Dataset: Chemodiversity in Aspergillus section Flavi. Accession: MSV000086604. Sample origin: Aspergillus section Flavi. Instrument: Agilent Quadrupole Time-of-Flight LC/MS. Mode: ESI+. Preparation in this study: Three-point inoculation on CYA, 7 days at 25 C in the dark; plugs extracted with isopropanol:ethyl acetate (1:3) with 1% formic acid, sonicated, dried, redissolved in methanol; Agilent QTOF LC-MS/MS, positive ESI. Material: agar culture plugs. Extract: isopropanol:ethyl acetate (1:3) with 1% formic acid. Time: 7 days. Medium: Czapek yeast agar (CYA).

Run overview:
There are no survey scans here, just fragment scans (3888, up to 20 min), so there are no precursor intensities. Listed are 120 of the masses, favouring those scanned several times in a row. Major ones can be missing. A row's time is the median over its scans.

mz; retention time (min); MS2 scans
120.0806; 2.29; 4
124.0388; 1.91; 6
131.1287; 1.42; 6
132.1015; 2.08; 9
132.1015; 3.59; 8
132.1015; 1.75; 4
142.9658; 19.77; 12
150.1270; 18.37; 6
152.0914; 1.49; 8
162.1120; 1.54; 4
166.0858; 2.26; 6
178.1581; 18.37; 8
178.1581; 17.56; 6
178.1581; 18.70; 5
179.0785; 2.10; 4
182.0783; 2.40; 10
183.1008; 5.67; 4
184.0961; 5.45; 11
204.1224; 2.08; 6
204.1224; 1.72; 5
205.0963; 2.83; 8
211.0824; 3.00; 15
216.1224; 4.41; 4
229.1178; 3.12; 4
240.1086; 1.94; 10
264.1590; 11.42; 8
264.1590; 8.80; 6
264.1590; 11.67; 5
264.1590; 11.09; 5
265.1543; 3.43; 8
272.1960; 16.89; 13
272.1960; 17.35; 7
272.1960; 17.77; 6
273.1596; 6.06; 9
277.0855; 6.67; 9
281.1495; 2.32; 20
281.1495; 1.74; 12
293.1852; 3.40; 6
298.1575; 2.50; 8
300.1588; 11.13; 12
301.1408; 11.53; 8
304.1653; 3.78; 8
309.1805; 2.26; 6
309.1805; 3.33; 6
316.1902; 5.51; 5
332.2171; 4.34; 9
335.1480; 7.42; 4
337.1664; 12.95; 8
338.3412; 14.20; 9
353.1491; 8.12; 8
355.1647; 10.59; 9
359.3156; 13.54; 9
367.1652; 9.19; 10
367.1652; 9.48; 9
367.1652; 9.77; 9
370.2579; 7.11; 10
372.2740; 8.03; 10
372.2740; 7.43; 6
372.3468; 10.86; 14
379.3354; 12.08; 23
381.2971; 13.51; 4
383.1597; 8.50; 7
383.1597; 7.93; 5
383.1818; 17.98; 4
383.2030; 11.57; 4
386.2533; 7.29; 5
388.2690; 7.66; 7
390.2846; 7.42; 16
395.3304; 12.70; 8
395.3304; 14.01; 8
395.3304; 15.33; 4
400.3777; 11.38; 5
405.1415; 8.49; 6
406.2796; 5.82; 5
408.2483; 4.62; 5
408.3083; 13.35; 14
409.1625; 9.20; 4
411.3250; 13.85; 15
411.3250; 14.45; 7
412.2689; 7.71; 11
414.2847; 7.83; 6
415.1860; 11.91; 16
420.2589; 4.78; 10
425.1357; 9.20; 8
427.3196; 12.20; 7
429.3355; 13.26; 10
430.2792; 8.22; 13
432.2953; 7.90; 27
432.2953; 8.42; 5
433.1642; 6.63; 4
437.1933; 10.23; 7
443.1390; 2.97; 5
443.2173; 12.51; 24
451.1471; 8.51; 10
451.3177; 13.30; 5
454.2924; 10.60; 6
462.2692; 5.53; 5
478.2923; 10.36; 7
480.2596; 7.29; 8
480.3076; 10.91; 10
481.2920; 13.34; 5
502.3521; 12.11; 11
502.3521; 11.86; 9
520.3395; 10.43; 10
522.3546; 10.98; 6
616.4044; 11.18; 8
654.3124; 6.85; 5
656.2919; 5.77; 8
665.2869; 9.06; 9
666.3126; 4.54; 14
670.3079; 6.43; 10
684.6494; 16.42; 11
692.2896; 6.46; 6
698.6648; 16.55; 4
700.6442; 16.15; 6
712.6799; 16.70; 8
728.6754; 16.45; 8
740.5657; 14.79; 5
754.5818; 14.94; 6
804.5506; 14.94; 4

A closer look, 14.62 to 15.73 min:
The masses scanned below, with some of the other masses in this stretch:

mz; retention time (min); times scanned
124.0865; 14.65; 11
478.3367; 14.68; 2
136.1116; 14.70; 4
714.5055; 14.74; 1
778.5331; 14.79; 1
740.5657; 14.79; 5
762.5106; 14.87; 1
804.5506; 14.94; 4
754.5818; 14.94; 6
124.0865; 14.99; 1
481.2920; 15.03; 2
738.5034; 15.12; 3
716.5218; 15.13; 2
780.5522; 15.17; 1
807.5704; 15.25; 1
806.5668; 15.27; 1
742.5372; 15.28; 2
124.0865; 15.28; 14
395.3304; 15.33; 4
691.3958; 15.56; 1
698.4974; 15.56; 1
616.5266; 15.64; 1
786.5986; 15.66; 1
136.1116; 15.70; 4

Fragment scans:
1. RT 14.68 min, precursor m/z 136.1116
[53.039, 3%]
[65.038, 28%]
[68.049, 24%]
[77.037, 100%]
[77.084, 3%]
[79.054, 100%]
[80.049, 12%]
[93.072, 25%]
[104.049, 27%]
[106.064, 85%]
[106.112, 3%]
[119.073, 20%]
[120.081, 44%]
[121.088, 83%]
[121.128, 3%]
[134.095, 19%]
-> Composition C9H14N+; not identified further. A better scan would help confirm this.

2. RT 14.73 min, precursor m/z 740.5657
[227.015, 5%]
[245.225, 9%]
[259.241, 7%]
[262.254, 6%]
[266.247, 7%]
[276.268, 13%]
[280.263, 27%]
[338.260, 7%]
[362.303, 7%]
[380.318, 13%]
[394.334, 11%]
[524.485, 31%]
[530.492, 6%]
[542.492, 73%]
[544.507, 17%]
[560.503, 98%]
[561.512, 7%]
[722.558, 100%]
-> Composition C42H78NO9+; not identified further.
Peak formulas, by exact mass:
  245.225 C18H29+
  259.241 C19H31+
  266.247 C17H32NO+
  276.268 C19H34N+
  280.263 C18H34NO+
  362.303 C23H40NO2+
  530.492 C35H64NO2+
  542.492 C36H64NO2+
  544.507 C36H66NO2+
  560.503 C36H66NO3+

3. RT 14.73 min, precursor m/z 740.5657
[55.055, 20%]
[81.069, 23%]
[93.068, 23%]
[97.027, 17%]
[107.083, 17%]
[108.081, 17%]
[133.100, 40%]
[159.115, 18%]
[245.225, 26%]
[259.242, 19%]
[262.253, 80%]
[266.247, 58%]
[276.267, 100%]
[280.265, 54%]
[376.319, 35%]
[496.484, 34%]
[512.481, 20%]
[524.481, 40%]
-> Probably HexCer 36:3;O3, C42H77NO9, as [M+H]+.
Peak formulas, by exact mass:
  55.055 C4H7+
  81.069 C6H9+
  108.081 C7H10N+
  133.100 C10H13+
  245.225 C18H29+
  259.242 C19H31+
  262.253 C18H32N+
  266.247 C17H32NO+
  276.267 C19H34N+
  376.319 C24H42NO2+
  512.481 C35H62NO+

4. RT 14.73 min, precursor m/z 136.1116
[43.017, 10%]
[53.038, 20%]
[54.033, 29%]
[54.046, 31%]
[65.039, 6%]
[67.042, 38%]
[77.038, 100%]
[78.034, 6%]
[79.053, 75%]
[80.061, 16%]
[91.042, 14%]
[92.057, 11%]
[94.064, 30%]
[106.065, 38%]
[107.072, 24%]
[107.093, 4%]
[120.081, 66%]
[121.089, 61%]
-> Composition C9H14N+; not identified further.
Peak formulas, by exact mass:
  53.038 C4H5+ (loss of C5H9N)
  54.033 C3H4N+ (loss of C6H10)
  65.039 C5H5+ (loss of C4H9N)
  77.038 C6H5+ (loss of C3H9N)
  78.034 C5H4N+ (loss of C4H10)
  79.053 C6H7+ (loss of C3H7N)
  94.064 C6H8N+ (loss of C3H6)
  106.065 C7H8N+ (loss of C2H6)
  107.072 C7H9N+•
  120.081 C8H10N+ (loss of CH4)
  121.089 C8H11N+•

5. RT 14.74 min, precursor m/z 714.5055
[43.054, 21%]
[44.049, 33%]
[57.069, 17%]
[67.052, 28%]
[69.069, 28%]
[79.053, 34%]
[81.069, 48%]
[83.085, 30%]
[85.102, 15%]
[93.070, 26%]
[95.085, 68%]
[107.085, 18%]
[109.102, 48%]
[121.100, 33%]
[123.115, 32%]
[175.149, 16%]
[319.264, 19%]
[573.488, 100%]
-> Composition C39H73NO8P+; not identified further. Likely class: Glycerophospholipids.
Peak formulas, by exact mass:
  43.054 C3H7+
  44.049 C2H6N+
  57.069 C4H9+
  69.069 C5H9+
  81.069 C6H9+
  83.085 C6H11+
  93.070 C7H9+
  95.085 C7H11+
  107.085 C8H11+
  109.102 C8H13+
  121.100 C9H13+
  319.264 C21H35O2+
  573.488 C37H65O4+

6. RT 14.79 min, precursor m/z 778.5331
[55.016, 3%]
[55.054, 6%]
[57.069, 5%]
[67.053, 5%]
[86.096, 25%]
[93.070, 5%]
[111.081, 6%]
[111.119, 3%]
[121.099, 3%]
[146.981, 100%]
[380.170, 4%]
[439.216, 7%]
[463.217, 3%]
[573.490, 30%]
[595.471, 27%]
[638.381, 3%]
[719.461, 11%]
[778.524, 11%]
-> Likely formula C42H78NO8P ([M+Na]+, ion C42H78NNaO8P+).
Peak formulas, by exact mass:
  55.054 C4H7+
  57.069 C4H9+
  67.053 C5H7+
  86.096 C5H12N+
  93.070 C7H9+
  146.981 C2H5NaO4P+
  573.490 C40H63NO+•
  719.461 C39H69NaO8P+ (loss of C3H9N)

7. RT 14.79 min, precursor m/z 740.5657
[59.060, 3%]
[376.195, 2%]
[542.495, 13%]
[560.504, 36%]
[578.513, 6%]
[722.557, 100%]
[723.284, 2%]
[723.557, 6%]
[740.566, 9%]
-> Likely formula C42H77NO9 ([M+H]+, ion C42H78NO9+).
Peak formulas, by exact mass:
  560.504 C36H66NO3+
  578.513 C36H68NO4+
  722.557 C42H76NO8+ (loss of H2O)
  740.566 C42H78NO9+ precursor

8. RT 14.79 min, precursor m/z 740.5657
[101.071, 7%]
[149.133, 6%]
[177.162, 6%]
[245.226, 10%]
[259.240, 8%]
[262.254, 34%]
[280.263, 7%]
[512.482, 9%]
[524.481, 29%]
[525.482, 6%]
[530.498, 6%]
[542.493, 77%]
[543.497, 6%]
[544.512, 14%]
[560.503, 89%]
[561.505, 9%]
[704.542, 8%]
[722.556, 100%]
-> Probably HexCer 36:3;O3, C42H77NO9, as [M+H]+.
Peak formulas, by exact mass:
  149.133 C11H17+
  245.226 C18H29+
  259.240 C19H31+
  280.263 C18H34NO+
  512.482 C35H62NO+
  542.493 C36H64NO2+
  560.503 C36H66NO3+
  704.542 C42H74NO7+ (loss of 2 H2O)
  722.556 C42H76NO8+ (loss of H2O)

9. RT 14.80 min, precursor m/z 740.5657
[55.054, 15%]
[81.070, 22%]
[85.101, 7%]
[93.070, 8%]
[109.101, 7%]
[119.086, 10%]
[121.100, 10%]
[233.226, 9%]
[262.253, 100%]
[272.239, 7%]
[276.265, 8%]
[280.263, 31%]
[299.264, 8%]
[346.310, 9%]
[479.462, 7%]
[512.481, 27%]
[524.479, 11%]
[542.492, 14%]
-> Best ion formula, uncertain: C42H78NO9+.
Peak formulas, by exact mass:
  55.054 C4H7+
  81.070 C6H9+
  85.101 C6H13+
  93.070 C7H9+
  109.101 C8H13+
  119.086 C9H11+
  121.100 C9H13+
  233.226 C17H29+
  262.253 C18H32N+
  280.263 C18H34NO+
  346.310 C23H40NO+
  512.481 C35H62NO+
  542.492 C36H64NO2+

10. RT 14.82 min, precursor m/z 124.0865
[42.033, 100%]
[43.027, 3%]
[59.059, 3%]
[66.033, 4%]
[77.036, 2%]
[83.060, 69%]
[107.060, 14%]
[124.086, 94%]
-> Composition C6H10N3+; not identified further. A better scan would help confirm this.
Peak formulas, by exact mass:
  42.033 C2H4N+ (loss of C4H6N2)
  83.060 C4H7N2+ (loss of C2H3N)
  107.060 C6H7N2+ (loss of NH3)
  124.086 C6H10N3+ precursor

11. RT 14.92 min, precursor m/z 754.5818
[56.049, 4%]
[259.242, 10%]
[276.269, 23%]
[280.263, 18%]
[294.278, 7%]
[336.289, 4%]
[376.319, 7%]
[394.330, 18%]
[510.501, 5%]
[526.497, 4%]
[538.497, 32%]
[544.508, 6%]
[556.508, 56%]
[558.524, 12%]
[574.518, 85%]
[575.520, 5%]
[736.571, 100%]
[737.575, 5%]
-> Lipid HexCer 37:3;O3 (C43H79NO9, [M+H]+); chains and positions are not fixed.
Peak formulas, by exact mass:
  259.242 C19H31+
  276.269 C19H34N+
  280.263 C18H34NO+
  294.278 C19H36NO+
  336.289 C21H38NO2+
  376.319 C24H42NO2+
  394.330 C24H44NO3+
  510.501 C36H64N+
  544.508 C36H66NO2+
  556.508 C37H66NO2+
  558.524 C37H68NO2+
  574.518 C37H68NO3+
  736.571 C43H78NO8+ (loss of H2O)

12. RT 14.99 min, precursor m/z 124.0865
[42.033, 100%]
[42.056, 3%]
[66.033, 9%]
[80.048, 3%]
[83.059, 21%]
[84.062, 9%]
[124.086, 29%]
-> Likely formula C6H9N3 ([M+H]+, ion C6H10N3+).
Peak formulas, by exact mass:
  42.033 C2H4N+ (loss of C4H6N2)
  66.033 C4H4N+ (loss of C2H6N2)
  83.059 C4H7N2+ (loss of C2H3N)
  124.086 C6H10N3+ precursor
Possible structures for C6H9N3 [M+H]+ (probability):
  2,4,6-trimethyl-1,3,5-triazine, Cc1nc(C)nc(C)n1: 0.31
  not listed: 0.69

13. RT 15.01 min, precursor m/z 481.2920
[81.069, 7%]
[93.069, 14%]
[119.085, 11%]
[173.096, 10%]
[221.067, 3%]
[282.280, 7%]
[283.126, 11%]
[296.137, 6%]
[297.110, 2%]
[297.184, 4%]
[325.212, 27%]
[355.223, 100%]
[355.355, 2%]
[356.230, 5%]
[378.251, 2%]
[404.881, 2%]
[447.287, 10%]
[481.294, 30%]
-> Likely formula C28H42O5 ([M+Na]+, ion C28H42NaO5+). Likely class: Prenol lipids. A better scan would help confirm this.
Peak formulas, by exact mass:
  81.069 C6H9+
  93.069 C7H9+
  119.085 C9H11+
  173.096 C12H13O+
  325.212 C20H30NaO2+
  355.223 C21H32NaO3+
  481.294 C28H42NaO5+ precursor
Possible structures for C28H42O5 [M+Na]+ (probability):
  Chaxine B, CC(C)C(C)C=CC(C)C1CCC2C(=CC(=O)OC3(C)CCC(O)CC3=O)C(=O)CCC21C: 0.29
  CC(C)C(C)C=CC(C)C1CCC2C(=CC(=O)OC3CCC(C)(O)C(=O)C3)C(=O)CCC21C: 0.04
  not listed: 0.67

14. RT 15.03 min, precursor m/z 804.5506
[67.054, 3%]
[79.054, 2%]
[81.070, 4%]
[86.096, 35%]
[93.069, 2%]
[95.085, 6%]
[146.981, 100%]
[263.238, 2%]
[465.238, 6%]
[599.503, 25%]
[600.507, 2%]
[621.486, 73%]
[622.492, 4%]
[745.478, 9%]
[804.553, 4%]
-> Likely formula C44H80NO8P ([M+Na]+, ion C44H80NNaO8P+).
Peak formulas, by exact mass:
  86.096 C5H12N+
  95.085 C7H11+
  146.981 C2H5NaO4P+
  599.503 C39H67O4+
  745.478 C41H71NaO8P+ (loss of C3H9N)
  804.553 C44H80NNaO8P+ precursor

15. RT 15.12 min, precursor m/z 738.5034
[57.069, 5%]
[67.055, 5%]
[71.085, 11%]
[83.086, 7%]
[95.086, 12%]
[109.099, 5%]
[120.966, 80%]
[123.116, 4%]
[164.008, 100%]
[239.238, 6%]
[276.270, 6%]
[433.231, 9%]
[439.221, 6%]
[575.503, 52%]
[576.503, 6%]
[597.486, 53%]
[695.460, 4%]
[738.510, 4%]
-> Likely formula C39H74NO8P ([M+Na]+, ion C39H74NNaO8P+).
Peak formulas, by exact mass:
  71.085 C5H11+
  83.086 C6H11+
  95.086 C7H11+
  164.008 C2H8NNaO4P+
  433.231 C19H39NaO7P+
  439.221 C21H37NaO6P+
  575.503 C37H67O4+
  695.460 C37H69NaO8P+ (loss of C2H5N)
  738.510 C39H74NNaO8P+ precursor

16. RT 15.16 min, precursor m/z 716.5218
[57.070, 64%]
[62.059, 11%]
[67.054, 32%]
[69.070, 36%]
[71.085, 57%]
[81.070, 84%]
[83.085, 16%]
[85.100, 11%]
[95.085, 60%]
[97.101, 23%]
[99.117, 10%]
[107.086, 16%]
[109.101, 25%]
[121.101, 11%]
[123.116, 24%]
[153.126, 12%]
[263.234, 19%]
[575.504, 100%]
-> Elutes with scan 15, and together they fit one molecule, C39H74NO8P, as [M+Na]+ there and [M+H]+ here. Lipid: PE 34:2 (C39H74NO8P, [M+H]+).
Peak formulas, by exact mass:
  57.070 C4H9+
  62.059 C2H8NO+
  67.054 C5H7+
  69.070 C5H9+
  71.085 C5H11+
  81.070 C6H9+
  83.085 C6H11+
  85.100 C6H13+
  95.085 C7H11+
  97.101 C7H13+
  99.117 C7H15+
  107.086 C8H11+
  109.101 C8H13+
  121.101 C9H13+
  123.116 C9H15+
  153.126 C10H17O+
  575.504 C37H67O4+

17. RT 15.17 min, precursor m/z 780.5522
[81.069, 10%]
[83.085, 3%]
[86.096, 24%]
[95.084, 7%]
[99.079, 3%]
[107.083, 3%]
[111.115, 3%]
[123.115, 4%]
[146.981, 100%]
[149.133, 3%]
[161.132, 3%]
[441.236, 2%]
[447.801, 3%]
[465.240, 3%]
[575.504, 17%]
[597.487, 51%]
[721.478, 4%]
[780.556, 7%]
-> Likely formula C42H80NO8P ([M+Na]+, ion C42H80NNaO8P+).
Peak formulas, by exact mass:
  81.069 C6H9+
  86.096 C5H12N+
  95.084 C7H11+
  146.981 C2H5NaO4P+
  575.504 C37H67O4+
  597.487 C39H65O4+
  721.478 C39H71NaO8P+ (loss of C3H9N)
  780.556 C42H80NNaO8P+ precursor

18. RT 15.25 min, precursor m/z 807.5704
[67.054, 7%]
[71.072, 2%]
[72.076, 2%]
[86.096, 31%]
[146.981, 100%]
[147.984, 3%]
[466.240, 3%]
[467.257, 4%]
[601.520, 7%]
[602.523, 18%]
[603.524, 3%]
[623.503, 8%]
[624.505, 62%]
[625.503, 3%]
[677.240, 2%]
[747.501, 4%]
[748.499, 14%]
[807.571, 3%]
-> Probably PC 36:3, C44H82NO8P, as [M+Na]+. What was isolated is the M+1 isotope of that ion.

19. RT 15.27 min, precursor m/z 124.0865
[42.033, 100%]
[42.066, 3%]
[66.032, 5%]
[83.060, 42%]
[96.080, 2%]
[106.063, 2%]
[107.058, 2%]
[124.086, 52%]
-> Composition C6H10N3+; not identified further. A better scan would help confirm this.

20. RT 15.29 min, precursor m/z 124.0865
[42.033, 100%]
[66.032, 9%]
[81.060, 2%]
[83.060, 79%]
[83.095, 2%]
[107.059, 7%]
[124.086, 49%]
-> Composition C6H10N3+; not identified further. A better scan would help confirm this.
Peak formulas, by exact mass:
  42.033 C2H4N+ (loss of C4H6N2)
  83.060 C4H7N2+ (loss of C2H3N)
  107.059 C6H7N2+ (loss of NH3)
  124.086 C6H10N3+ precursor

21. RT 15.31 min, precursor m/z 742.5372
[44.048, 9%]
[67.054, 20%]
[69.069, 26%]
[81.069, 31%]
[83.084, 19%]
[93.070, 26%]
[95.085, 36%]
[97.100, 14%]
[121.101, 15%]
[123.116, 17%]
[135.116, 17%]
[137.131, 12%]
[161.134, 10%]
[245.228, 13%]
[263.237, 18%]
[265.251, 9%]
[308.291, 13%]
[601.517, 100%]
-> PE 36:3, C41H76NO8P, [M+H]+; phosphatidylethanolamine by its class-specific fragments.
Peak formulas, by exact mass:
  44.048 C2H6N+
  67.054 C5H7+
  69.069 C5H9+
  81.069 C6H9+
  93.070 C7H9+
  95.085 C7H11+
  97.100 C7H13+
  121.101 C9H13+
  123.116 C9H15+
  135.116 C10H15+
  137.131 C10H17+
  263.237 C18H31O+
  265.251 C18H33O+
  601.517 C39H69O4+

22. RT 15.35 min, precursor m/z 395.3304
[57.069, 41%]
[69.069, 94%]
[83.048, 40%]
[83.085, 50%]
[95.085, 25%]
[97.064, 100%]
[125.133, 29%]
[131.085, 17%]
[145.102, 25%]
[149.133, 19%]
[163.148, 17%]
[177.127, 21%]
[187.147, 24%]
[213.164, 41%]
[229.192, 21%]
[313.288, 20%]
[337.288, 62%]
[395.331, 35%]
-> Likely formula C28H42O ([M+H]+, ion C28H43O+). Likely class: Steroids and steroid derivatives.
Peak formulas, by exact mass:
  57.069 C4H9+
  69.069 C5H9+
  83.048 C5H7O+
  83.085 C6H11+
  95.085 C7H11+
  97.064 C6H9O+
  125.133 C9H17+
  131.085 C10H11+
  145.102 C11H13+
  149.133 C11H17+
  163.148 C12H19+
  177.127 C12H17O+
  187.147 C14H19+
  313.288 C23H37+ (loss of C5H6O)
  337.288 C25H37+ (loss of C3H6O)
  395.331 C28H43O+ precursor
Possible structures for C28H42O [M+H]+ (probability):
  CC(C)C(C)C=CC(C)C1CCC2C3C=CC4=CC(=O)CCC4(C)C3CCC12C: 0.32
  CC(C)C(C)C=CC(C)C1CCC2C1CCC1C3(C)CCC(=O)C=C3C=CC21C: 0.10
  not listed: 0.58

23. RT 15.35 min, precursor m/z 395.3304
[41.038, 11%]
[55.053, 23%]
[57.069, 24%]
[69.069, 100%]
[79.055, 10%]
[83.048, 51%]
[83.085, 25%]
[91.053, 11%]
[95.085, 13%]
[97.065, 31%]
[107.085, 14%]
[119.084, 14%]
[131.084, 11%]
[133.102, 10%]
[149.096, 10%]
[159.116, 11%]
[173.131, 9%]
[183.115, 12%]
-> Likely formula C28H42O ([M+H]+, ion C28H43O+). Likely class: Steroids and steroid derivatives.
Peak formulas, by exact mass:
  41.038 C3H5+
  55.053 C4H7+
  57.069 C4H9+
  69.069 C5H9+
  79.055 C6H7+
  83.048 C5H7O+
  83.085 C6H11+
  95.085 C7H11+
  97.065 C6H9O+
  107.085 C8H11+
  119.084 C9H11+
  149.096 C10H13O+
  159.116 C12H15+
  173.131 C13H17+
Possible structures for C28H42O [M+H]+ (probability):
  CC(C)C(C)C=CC(C)C1CCC2=C3CCC4=CC(=O)CCC4(C)C3CCC21C (in silico): 0.14
  CC(C)C(C)C=CC(C)C1CCC2C1CCC1C3(C)CCC(=O)C=C3C=CC21C: 0.05
  not listed: 0.81

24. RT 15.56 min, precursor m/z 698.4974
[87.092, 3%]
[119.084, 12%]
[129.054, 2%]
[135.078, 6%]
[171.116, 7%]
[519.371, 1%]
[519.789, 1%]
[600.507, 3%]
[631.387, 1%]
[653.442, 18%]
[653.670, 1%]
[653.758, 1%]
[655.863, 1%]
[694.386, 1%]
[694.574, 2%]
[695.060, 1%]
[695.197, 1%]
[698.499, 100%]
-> Fragments with one fitting formula: 171.116 C13H15+, 129.054 C6H9O3+, 87.092 C4H11N2+.

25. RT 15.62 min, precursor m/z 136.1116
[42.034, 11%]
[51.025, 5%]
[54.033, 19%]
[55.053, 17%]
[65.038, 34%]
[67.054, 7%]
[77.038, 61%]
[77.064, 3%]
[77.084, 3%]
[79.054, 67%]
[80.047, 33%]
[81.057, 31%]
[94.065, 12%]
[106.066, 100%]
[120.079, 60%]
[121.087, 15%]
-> Composition C9H14N+; not identified further. A better scan would help confirm this.
Peak formulas, by exact mass:
  42.034 C2H4N+ (loss of C7H10)
  54.033 C3H4N+ (loss of C6H10)
  65.038 C5H5+ (loss of C4H9N)
  67.054 C5H7+ (loss of C4H7N)
  77.038 C6H5+ (loss of C3H9N)
  79.054 C6H7+ (loss of C3H7N)
  94.065 C6H8N+ (loss of C3H6)

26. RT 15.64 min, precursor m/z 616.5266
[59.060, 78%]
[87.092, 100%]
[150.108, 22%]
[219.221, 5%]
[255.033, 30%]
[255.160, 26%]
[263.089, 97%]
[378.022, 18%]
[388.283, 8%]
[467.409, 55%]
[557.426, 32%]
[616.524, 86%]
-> Fragments with one fitting formula: 87.092 C4H11N2+, 59.060 C2H7N2+.

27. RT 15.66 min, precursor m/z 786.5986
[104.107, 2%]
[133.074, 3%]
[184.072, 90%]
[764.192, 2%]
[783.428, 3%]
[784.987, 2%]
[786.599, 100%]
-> [M+H]+ of PC 36:2, C44H84NO8P (rule-based lipid annotation). Only the total of carbons and double bonds is known.
Peak formulas, by exact mass:
  184.072 C5H15NO4P+
  786.599 C44H85NO8P+ precursor

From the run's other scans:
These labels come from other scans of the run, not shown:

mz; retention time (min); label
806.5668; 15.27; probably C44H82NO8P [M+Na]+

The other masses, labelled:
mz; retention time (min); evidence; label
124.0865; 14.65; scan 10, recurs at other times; probably C6H10N3+ (perhaps background, or a peak's tail)
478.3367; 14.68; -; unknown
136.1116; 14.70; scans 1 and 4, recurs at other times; probably C9H14N+ (perhaps background, or a peak's tail)
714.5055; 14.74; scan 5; C39H73NO8P+
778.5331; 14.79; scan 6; probably C42H78NO8P [M+Na]+
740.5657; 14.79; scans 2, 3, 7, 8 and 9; likely HexCer 36:3;O3, C42H77NO9 [M+H]+
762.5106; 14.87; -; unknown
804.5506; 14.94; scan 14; probably C44H80NO8P [M+Na]+
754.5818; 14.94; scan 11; HexCer 37:3;O3, C43H79NO9 [M+H]+
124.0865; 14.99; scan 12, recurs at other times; probably C6H9N3 [M+H]+ (perhaps background, or a peak's tail)
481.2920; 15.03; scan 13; probably C28H42O5 [M+Na]+
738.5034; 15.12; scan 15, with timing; probably [M+Na]+ of the molecule that gives 716.5218 (PE 34:2)
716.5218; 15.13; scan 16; PE 34:2, C39H74NO8P [M+H]+
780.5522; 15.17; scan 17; probably C42H80NO8P [M+Na]+
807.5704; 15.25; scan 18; perhaps an isotope peak of C44H82NNaO8P+
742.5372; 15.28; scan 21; PE 36:3, C41H76NO8P [M+H]+
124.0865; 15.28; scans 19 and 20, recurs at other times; probably C6H10N3+ (perhaps background, or a peak's tail)
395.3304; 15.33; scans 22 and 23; probably C28H42O [M+H]+
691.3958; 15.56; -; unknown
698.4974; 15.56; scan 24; unknown
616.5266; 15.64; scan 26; unknown
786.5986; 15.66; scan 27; PC 36:2, C44H84NO8P [M+H]+
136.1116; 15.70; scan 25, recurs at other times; probably C9H14N+ (perhaps background, or a peak's tail)

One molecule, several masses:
- At 15.13 min, 2 masses probably come from one molecule, PE 34:2 (C39H74NO8P): 716.5218 [M+H]+ and 738.5034 [M+Na]+.